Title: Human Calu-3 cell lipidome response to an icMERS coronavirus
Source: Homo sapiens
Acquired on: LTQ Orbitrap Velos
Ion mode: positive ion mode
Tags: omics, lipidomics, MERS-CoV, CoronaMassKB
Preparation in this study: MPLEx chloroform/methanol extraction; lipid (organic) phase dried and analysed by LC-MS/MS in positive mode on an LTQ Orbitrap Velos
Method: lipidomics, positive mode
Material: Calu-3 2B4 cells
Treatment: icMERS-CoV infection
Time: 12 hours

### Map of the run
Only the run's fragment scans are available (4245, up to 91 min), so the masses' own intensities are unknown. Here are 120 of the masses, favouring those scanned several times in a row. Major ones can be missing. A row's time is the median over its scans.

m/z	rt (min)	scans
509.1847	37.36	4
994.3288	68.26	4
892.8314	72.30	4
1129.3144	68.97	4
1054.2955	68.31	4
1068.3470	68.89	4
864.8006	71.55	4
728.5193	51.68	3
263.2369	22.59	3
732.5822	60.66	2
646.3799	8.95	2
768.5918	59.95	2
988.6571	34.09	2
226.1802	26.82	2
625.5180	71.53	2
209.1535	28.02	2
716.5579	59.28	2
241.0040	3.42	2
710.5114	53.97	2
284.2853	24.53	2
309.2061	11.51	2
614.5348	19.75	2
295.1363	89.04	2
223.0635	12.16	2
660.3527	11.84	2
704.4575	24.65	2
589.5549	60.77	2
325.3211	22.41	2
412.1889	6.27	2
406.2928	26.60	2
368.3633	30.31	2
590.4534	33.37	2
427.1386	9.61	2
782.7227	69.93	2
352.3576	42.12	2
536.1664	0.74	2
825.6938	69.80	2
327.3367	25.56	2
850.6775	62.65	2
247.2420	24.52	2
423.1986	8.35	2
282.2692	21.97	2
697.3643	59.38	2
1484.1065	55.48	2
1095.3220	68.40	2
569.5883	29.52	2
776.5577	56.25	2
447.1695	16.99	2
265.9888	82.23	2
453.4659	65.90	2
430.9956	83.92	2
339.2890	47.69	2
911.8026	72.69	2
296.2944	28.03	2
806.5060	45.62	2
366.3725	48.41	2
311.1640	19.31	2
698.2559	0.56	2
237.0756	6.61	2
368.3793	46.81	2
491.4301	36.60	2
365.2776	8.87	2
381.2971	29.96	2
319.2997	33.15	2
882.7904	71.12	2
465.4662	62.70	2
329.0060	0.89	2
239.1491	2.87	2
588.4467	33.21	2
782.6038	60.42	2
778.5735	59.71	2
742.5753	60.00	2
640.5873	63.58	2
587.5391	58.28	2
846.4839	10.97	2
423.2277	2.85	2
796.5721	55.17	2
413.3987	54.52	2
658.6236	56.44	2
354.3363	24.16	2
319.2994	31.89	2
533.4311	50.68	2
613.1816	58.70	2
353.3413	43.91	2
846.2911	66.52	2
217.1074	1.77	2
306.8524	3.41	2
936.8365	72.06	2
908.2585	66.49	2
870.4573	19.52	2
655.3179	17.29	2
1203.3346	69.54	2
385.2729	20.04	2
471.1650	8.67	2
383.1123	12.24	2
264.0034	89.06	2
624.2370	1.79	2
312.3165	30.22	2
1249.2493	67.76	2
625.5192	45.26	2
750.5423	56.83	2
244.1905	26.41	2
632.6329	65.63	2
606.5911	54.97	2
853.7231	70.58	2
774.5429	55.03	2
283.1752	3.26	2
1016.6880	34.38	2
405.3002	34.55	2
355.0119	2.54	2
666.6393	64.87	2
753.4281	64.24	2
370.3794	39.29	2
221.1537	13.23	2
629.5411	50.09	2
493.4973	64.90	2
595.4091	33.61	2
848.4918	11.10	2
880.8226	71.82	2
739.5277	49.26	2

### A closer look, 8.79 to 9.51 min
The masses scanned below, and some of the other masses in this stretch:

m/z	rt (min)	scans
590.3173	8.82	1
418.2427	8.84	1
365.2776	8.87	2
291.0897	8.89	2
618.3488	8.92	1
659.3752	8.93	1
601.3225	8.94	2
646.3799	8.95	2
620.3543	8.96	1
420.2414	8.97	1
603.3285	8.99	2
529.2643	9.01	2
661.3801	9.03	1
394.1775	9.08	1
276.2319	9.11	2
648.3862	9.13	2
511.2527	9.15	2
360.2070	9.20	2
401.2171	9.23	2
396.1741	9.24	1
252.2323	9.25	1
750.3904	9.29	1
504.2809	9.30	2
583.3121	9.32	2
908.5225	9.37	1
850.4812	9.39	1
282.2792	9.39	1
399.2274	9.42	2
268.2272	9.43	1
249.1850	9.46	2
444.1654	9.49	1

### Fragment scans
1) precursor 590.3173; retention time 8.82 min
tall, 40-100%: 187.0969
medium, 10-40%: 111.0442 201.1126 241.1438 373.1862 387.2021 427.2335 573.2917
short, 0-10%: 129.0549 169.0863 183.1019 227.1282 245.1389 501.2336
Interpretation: C28H48NO12+; most likely C28H44O12 as [M+NH4]+. No structure assigned. Estimated probability 0.97.
Peaks: 573.2917 = C28H45O12+; 427.2335 = C22H35O8+; 387.2021 = C19H31O8+; 373.1862 = C18H29O8+; 241.1438 = C13H21O4+; 227.1282 = C12H19O4+; 201.1126 = C10H17O4+; 187.0969 = C9H15O4+; 183.1019 = C10H15O3+; 169.0863 = C9H13O3+; 129.0549 = C6H9O3+; 111.0442 = C6H7O2+

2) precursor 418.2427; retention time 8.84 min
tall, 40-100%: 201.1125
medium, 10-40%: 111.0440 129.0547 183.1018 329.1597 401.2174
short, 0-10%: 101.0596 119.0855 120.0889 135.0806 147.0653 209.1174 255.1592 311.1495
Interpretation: Ion formula C20H36NO8+; adduct and structure open. Estimated probability 1.00.
Peaks: 401.2174 = C20H33O8+; 329.1597 = C16H25O7+; 255.1592 = C14H23O4+; 209.1174 = C12H17O3+; 201.1125 = C10H17O4+; 183.1018 = C10H15O3+; 129.0547 = C6H9O3+; 119.0855 = C9H11+; 111.0440 = C6H7O2+

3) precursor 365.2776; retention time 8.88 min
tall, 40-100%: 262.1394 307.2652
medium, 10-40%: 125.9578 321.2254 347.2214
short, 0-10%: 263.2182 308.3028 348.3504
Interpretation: Ion formula C19H38N2NaO3+; adduct and structure open. This scan alone may not settle the call. Much of the strong signal is not assigned to this ion.

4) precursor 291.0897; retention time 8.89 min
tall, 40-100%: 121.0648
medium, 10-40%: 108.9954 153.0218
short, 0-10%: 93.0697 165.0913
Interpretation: Tentative formulas, best first: C12H19O6S+, score 0.87; C14H16N2O3P+, score 0.09. Top candidate: [M+H]+ of C12H18O6S. Under C12H19O6S+: peaks explained: 165.0913 C10H13O2+, 153.0218 C4H9O4S+, 121.0648 C8H9O+, 108.9954 C2H5O3S+, 93.0697 C7H9+. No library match.

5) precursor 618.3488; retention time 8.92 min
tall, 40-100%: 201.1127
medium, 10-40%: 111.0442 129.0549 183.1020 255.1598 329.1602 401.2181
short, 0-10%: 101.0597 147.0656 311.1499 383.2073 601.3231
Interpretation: [M+NH4]+ of C30H48O12; best candidate, uncertain: (AA-BD)3 cyclic, O=C1CCCCC(=O)OCCCCOC(=O)CCCCC(=O)OCCCCOC(=O)CCCCC(=O)OCCCCO1. Estimated probability 0.67.
Peaks: 401.2181 = C20H33O8+; 383.2073 = C20H31O7+; 329.1602 = C16H25O7+; 311.1499 = C16H23O6+; 255.1598 = C14H23O4+; 201.1127 = C10H17O4+; 183.1020 = C10H15O3+; 147.0656 = C6H11O4+; 129.0549 = C6H9O3+; 111.0442 = C6H7O2+; 101.0597 = C5H9O2+
Ranked candidates for C30H48O12 [M+NH4]+: (AA-BD)3 cyclic, O=C1CCCCC(=O)OCCCCOC(=O)CCCCC(=O)OCCCCOC(=O)CCCCC(=O)OCCCCO1 (67%); not listed (33%)

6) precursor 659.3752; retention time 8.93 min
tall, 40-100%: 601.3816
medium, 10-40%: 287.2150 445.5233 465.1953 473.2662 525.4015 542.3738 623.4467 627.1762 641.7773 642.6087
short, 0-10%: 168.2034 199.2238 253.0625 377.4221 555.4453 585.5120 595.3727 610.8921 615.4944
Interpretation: Ion formula C32H55N2O12+; adduct and structure open. Another ion of the same compound would help confirm this.

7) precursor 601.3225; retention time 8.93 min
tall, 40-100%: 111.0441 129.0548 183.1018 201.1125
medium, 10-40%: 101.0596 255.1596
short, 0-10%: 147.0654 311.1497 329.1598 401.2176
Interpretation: Comes out with scan 5, and the two masses fit one molecule, C30H48O12, as [M+NH4]+ there and [M+H]+ here. [M+H]+ of C30H48O12, probably (AA-BD)3 cyclic, O=C1CCCCC(=O)OCCCCOC(=O)CCCCC(=O)OCCCCOC(=O)CCCCC(=O)OCCCCO1. Estimated probability 0.81.
Peaks: 401.2176 = C20H33O8+; 329.1598 = C16H25O7+; 255.1596 = C14H23O4+; 201.1125 = C10H17O4+; 183.1018 = C10H15O3+; 147.0654 = C6H11O4+; 129.0548 = C6H9O3+; 111.0441 = C6H7O2+; 101.0596 = C5H9O2+
Ranked candidates for C30H48O12 [M+H]+: (AA-BD)3 cyclic, O=C1CCCCC(=O)OCCCCOC(=O)CCCCC(=O)OCCCCOC(=O)CCCCC(=O)OCCCCO1 (81%); not listed (19%)

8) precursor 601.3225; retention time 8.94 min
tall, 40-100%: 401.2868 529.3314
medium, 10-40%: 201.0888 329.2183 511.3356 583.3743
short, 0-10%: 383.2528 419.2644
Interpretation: Elutes with scan 5, and the two masses fit one molecule, C30H48O12, as [M+NH4]+ there and [M+H]+ here. That would make the ion C30H49O12+.

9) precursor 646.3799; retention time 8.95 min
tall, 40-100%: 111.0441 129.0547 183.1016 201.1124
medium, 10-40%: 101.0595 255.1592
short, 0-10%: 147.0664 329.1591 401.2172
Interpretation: Tentative composition C32H56NO12+. Estimated probability 0.65.
Peaks: 401.2172 = C20H33O8+; 255.1592 = C14H23O4+; 201.1124 = C10H17O4+; 183.1016 = C10H15O3+; 129.0547 = C6H9O3+; 111.0441 = C6H7O2+; 101.0595 = C5H9O2+
Ranked candidates for C32H52O12 [M+NH4]+: O=C1CCCCCCC(=O)OCCCCOC(=O)CCCCC(=O)OCCCCOC(=O)CCCCC(=O)OCCCCO1 (in silico) (10%); not listed (90%)

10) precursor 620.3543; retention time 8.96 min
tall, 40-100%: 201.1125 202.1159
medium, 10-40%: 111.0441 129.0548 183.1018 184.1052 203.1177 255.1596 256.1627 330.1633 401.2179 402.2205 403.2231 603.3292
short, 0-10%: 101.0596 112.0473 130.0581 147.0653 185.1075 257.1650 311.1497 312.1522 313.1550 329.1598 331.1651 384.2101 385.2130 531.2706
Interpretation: [M+NH4]+ of C30H48O12; best candidate, uncertain: (AA-BD)3 cyclic, O=C1CCCCC(=O)OCCCCOC(=O)CCCCC(=O)OCCCCOC(=O)CCCCC(=O)OCCCCO1. What was isolated is the M+2 isotope of that ion. Estimated probability 0.68.

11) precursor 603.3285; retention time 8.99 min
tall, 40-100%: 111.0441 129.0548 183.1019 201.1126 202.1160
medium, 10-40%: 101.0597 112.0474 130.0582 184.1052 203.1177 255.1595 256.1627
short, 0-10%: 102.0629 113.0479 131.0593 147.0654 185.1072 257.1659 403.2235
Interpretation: [M+H]+ of C30H48O12; best candidate, uncertain: (AA-BD)3 cyclic, O=C1CCCCC(=O)OCCCCOC(=O)CCCCC(=O)OCCCCOC(=O)CCCCC(=O)OCCCCO1. Estimated probability 0.68. Class: Carboxylic acids and derivatives. What was isolated is the M+2 isotope of that ion.

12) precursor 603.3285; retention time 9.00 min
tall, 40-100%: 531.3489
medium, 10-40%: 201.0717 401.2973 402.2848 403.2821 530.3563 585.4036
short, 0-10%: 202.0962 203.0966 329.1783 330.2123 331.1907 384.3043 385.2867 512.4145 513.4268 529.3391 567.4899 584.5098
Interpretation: Tentative composition C30H49O12+. What was isolated is the M+2 isotope of that ion.

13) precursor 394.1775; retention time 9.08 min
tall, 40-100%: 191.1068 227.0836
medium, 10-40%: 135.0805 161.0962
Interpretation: Putatively Bisphenol A (3-chloro-2-hydroxypropyl) glycidyl ether (C21H25ClO4, [M+NH4]+): CC(C)(c1ccc(OCC(O)CCl)cc1)c1ccc(OCC2CO2)cc1.
Peaks: 227.0836 = C12H16ClO2+ (*C(C)(C)c1ccc(OCC(O)CCl)cc1); 191.1068 = C12H15O2+ (*C(C)(C)c1ccc(OCC2CO2)cc1); 161.0962 = C11H13O+; 135.0805 = C9H11O+

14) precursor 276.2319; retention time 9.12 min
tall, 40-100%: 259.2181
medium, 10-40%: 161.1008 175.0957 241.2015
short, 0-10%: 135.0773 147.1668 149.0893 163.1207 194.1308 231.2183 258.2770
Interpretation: Ion formula C18H30NO+; adduct and structure open. This scan alone may not settle the call. Much of the strong signal is not assigned to this ion.

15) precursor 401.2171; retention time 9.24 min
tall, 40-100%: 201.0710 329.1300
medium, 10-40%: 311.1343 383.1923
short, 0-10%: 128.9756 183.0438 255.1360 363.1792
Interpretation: Ion formula C20H33O8+; adduct and structure open. This scan alone may not settle the call. Much of the strong signal is not assigned to this ion.

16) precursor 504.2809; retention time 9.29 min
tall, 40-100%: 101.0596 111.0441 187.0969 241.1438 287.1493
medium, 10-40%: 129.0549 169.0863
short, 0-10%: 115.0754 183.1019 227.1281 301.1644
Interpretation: C24H42NO10+; most likely C24H38O10 as [M+NH4]+. No structure assigned. Estimated probability 0.86.
Peaks: 301.1644 = C15H25O6+; 287.1493 = C14H23O6+; 241.1438 = C13H21O4+; 227.1281 = C12H19O4+; 187.0969 = C9H15O4+; 183.1019 = C10H15O3+; 169.0863 = C9H13O3+; 129.0549 = C6H9O3+; 115.0754 = C6H11O2+; 111.0441 = C6H7O2+; 101.0596 = C5H9O2+

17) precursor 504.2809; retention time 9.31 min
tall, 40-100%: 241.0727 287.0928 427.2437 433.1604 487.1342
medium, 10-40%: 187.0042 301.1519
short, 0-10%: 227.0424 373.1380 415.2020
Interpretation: Tentative composition C24H42NO10+. This scan alone may not settle the call. Much of the strong signal is not assigned to this ion.

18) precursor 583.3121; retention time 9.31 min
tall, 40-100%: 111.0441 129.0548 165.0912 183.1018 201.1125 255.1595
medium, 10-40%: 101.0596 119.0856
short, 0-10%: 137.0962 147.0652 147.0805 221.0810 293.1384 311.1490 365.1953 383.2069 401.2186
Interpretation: Tentative composition C30H47O11+. Estimated probability 0.53.
Peaks: 383.2069 = C20H31O7+; 311.1490 = C16H23O6+; 293.1384 = C16H21O5+; 255.1595 = C14H23O4+; 221.0810 = C12H13O4+; 201.1125 = C10H17O4+; 183.1018 = C10H15O3+; 165.0912 = C10H13O2+; 147.0805 = C10H11O+; 147.0652 = C6H11O4+; 137.0962 = C9H13O+; 129.0548 = C6H9O3+; 119.0856 = C9H11+; 111.0441 = C6H7O2+; 101.0596 = C5H9O2+
Ranked candidates for C30H48O12 [M+H-H2O]+: (AA-BD)3 cyclic, O=C1CCCCC(=O)OCCCCOC(=O)CCCCC(=O)OCCCCOC(=O)CCCCC(=O)OCCCCO1 (10%); not listed (90%)

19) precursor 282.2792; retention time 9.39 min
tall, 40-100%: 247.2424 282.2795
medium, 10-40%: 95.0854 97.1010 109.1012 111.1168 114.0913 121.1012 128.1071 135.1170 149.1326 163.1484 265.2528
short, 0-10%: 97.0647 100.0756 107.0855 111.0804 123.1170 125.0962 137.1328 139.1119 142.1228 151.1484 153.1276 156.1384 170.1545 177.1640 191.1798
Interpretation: A weak lead: FA 18:1 amide, C18H35NO, [M+H]+. Estimated probability 0.62.
Peaks: 282.2795 = C18H36NO+ precursor; 265.2528 = C18H33O+; 247.2424 = C18H31+; 170.1545 = C10H20NO+; 156.1384 = C9H18NO+; 153.1276 = C10H17O+; 151.1484 = C11H19+; 149.1326 = C11H17+; 142.1228 = C8H16NO+; 139.1119 = C9H15O+; 137.1328 = C10H17+; 135.1170 = C10H15+; 128.1071 = C7H14NO+; 125.0962 = C8H13O+; 123.1170 = C9H15+; 121.1012 = C9H13+; 114.0913 = C6H12NO+; 111.1168 = C8H15+; 111.0804 = C7H11O+; 109.1012 = C8H13+; 107.0855 = C8H11+; 100.0756 = C5H10NO+; 97.1010 = C7H13+; 97.0647 = C6H9O+; 95.0854 = C7H11+

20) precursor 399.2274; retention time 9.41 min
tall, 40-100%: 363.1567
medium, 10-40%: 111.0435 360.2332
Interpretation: Tentative composition C23H31N2O4+.

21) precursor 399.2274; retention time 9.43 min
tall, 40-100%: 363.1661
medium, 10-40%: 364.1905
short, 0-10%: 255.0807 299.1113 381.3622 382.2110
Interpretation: Tentative composition C23H31N2O4+. Another ion of the same compound would help confirm this. Much of the strong signal is not assigned to this ion.

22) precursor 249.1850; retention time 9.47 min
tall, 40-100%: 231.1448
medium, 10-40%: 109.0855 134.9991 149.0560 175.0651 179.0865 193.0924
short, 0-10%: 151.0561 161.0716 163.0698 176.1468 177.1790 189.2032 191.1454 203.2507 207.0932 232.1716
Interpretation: Ion formula C16H25O2+; adduct and structure open. This scan alone may not settle the call. Much of the strong signal is not assigned to this ion.

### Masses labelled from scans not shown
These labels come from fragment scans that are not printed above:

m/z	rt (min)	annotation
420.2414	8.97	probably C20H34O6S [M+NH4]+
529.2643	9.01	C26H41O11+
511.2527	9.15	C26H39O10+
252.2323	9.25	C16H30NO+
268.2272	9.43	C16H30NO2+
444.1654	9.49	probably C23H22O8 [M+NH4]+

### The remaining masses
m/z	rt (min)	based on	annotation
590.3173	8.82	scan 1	probably C28H44O12 [M+NH4]+
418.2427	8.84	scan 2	C20H36NO8+
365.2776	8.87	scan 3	probably C19H38N2NaO3+ (the spectrum may be mixed)
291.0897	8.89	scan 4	unknown
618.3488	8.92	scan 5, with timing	probably [M+NH4]+ of the molecule that gives 601.3225 (likely (AA-BD)3 cyclic), usually a lab contaminant
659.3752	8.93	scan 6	probably C32H55N2O12+
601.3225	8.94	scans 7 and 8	likely (AA-BD)3 cyclic, C30H48O12 [M+H]+, usually a lab contaminant
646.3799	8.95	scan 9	tentatively C32H56NO12+
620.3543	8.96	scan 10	perhaps an isotope peak of C30H52NO12+
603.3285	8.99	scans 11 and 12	perhaps an isotope peak of C30H49O12+
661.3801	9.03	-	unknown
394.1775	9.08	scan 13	putatively Bisphenol A (3-chloro-2-hydroxypropyl) glycidyl ether, C21H25ClO4 [M+NH4]+, usually a lab contaminant
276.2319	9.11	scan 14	probably C18H30NO+ (the spectrum may be mixed)
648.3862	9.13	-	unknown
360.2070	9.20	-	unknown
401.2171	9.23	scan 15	probably C20H33O8+ (the spectrum may be mixed)
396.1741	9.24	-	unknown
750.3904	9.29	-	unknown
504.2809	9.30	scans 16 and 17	probably C24H38O10 [M+NH4]+
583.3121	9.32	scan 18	tentatively C30H47O11+
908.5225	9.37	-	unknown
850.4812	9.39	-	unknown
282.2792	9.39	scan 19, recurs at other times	tentatively FA 18:1 amide, C18H35NO [M+H]+, usually a lab contaminant (perhaps background, or a peak's tail)
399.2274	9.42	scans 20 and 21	tentatively C23H31N2O4+
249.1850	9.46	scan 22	probably C16H25O2+ (the spectrum may be mixed)

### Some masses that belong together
- At 8.94 min, 2 masses probably come from one molecule, likely (AA-BD)3 cyclic (C30H48O12), usually a lab contaminant: 601.3225 [M+H]+ and 618.3488 [M+NH4]+.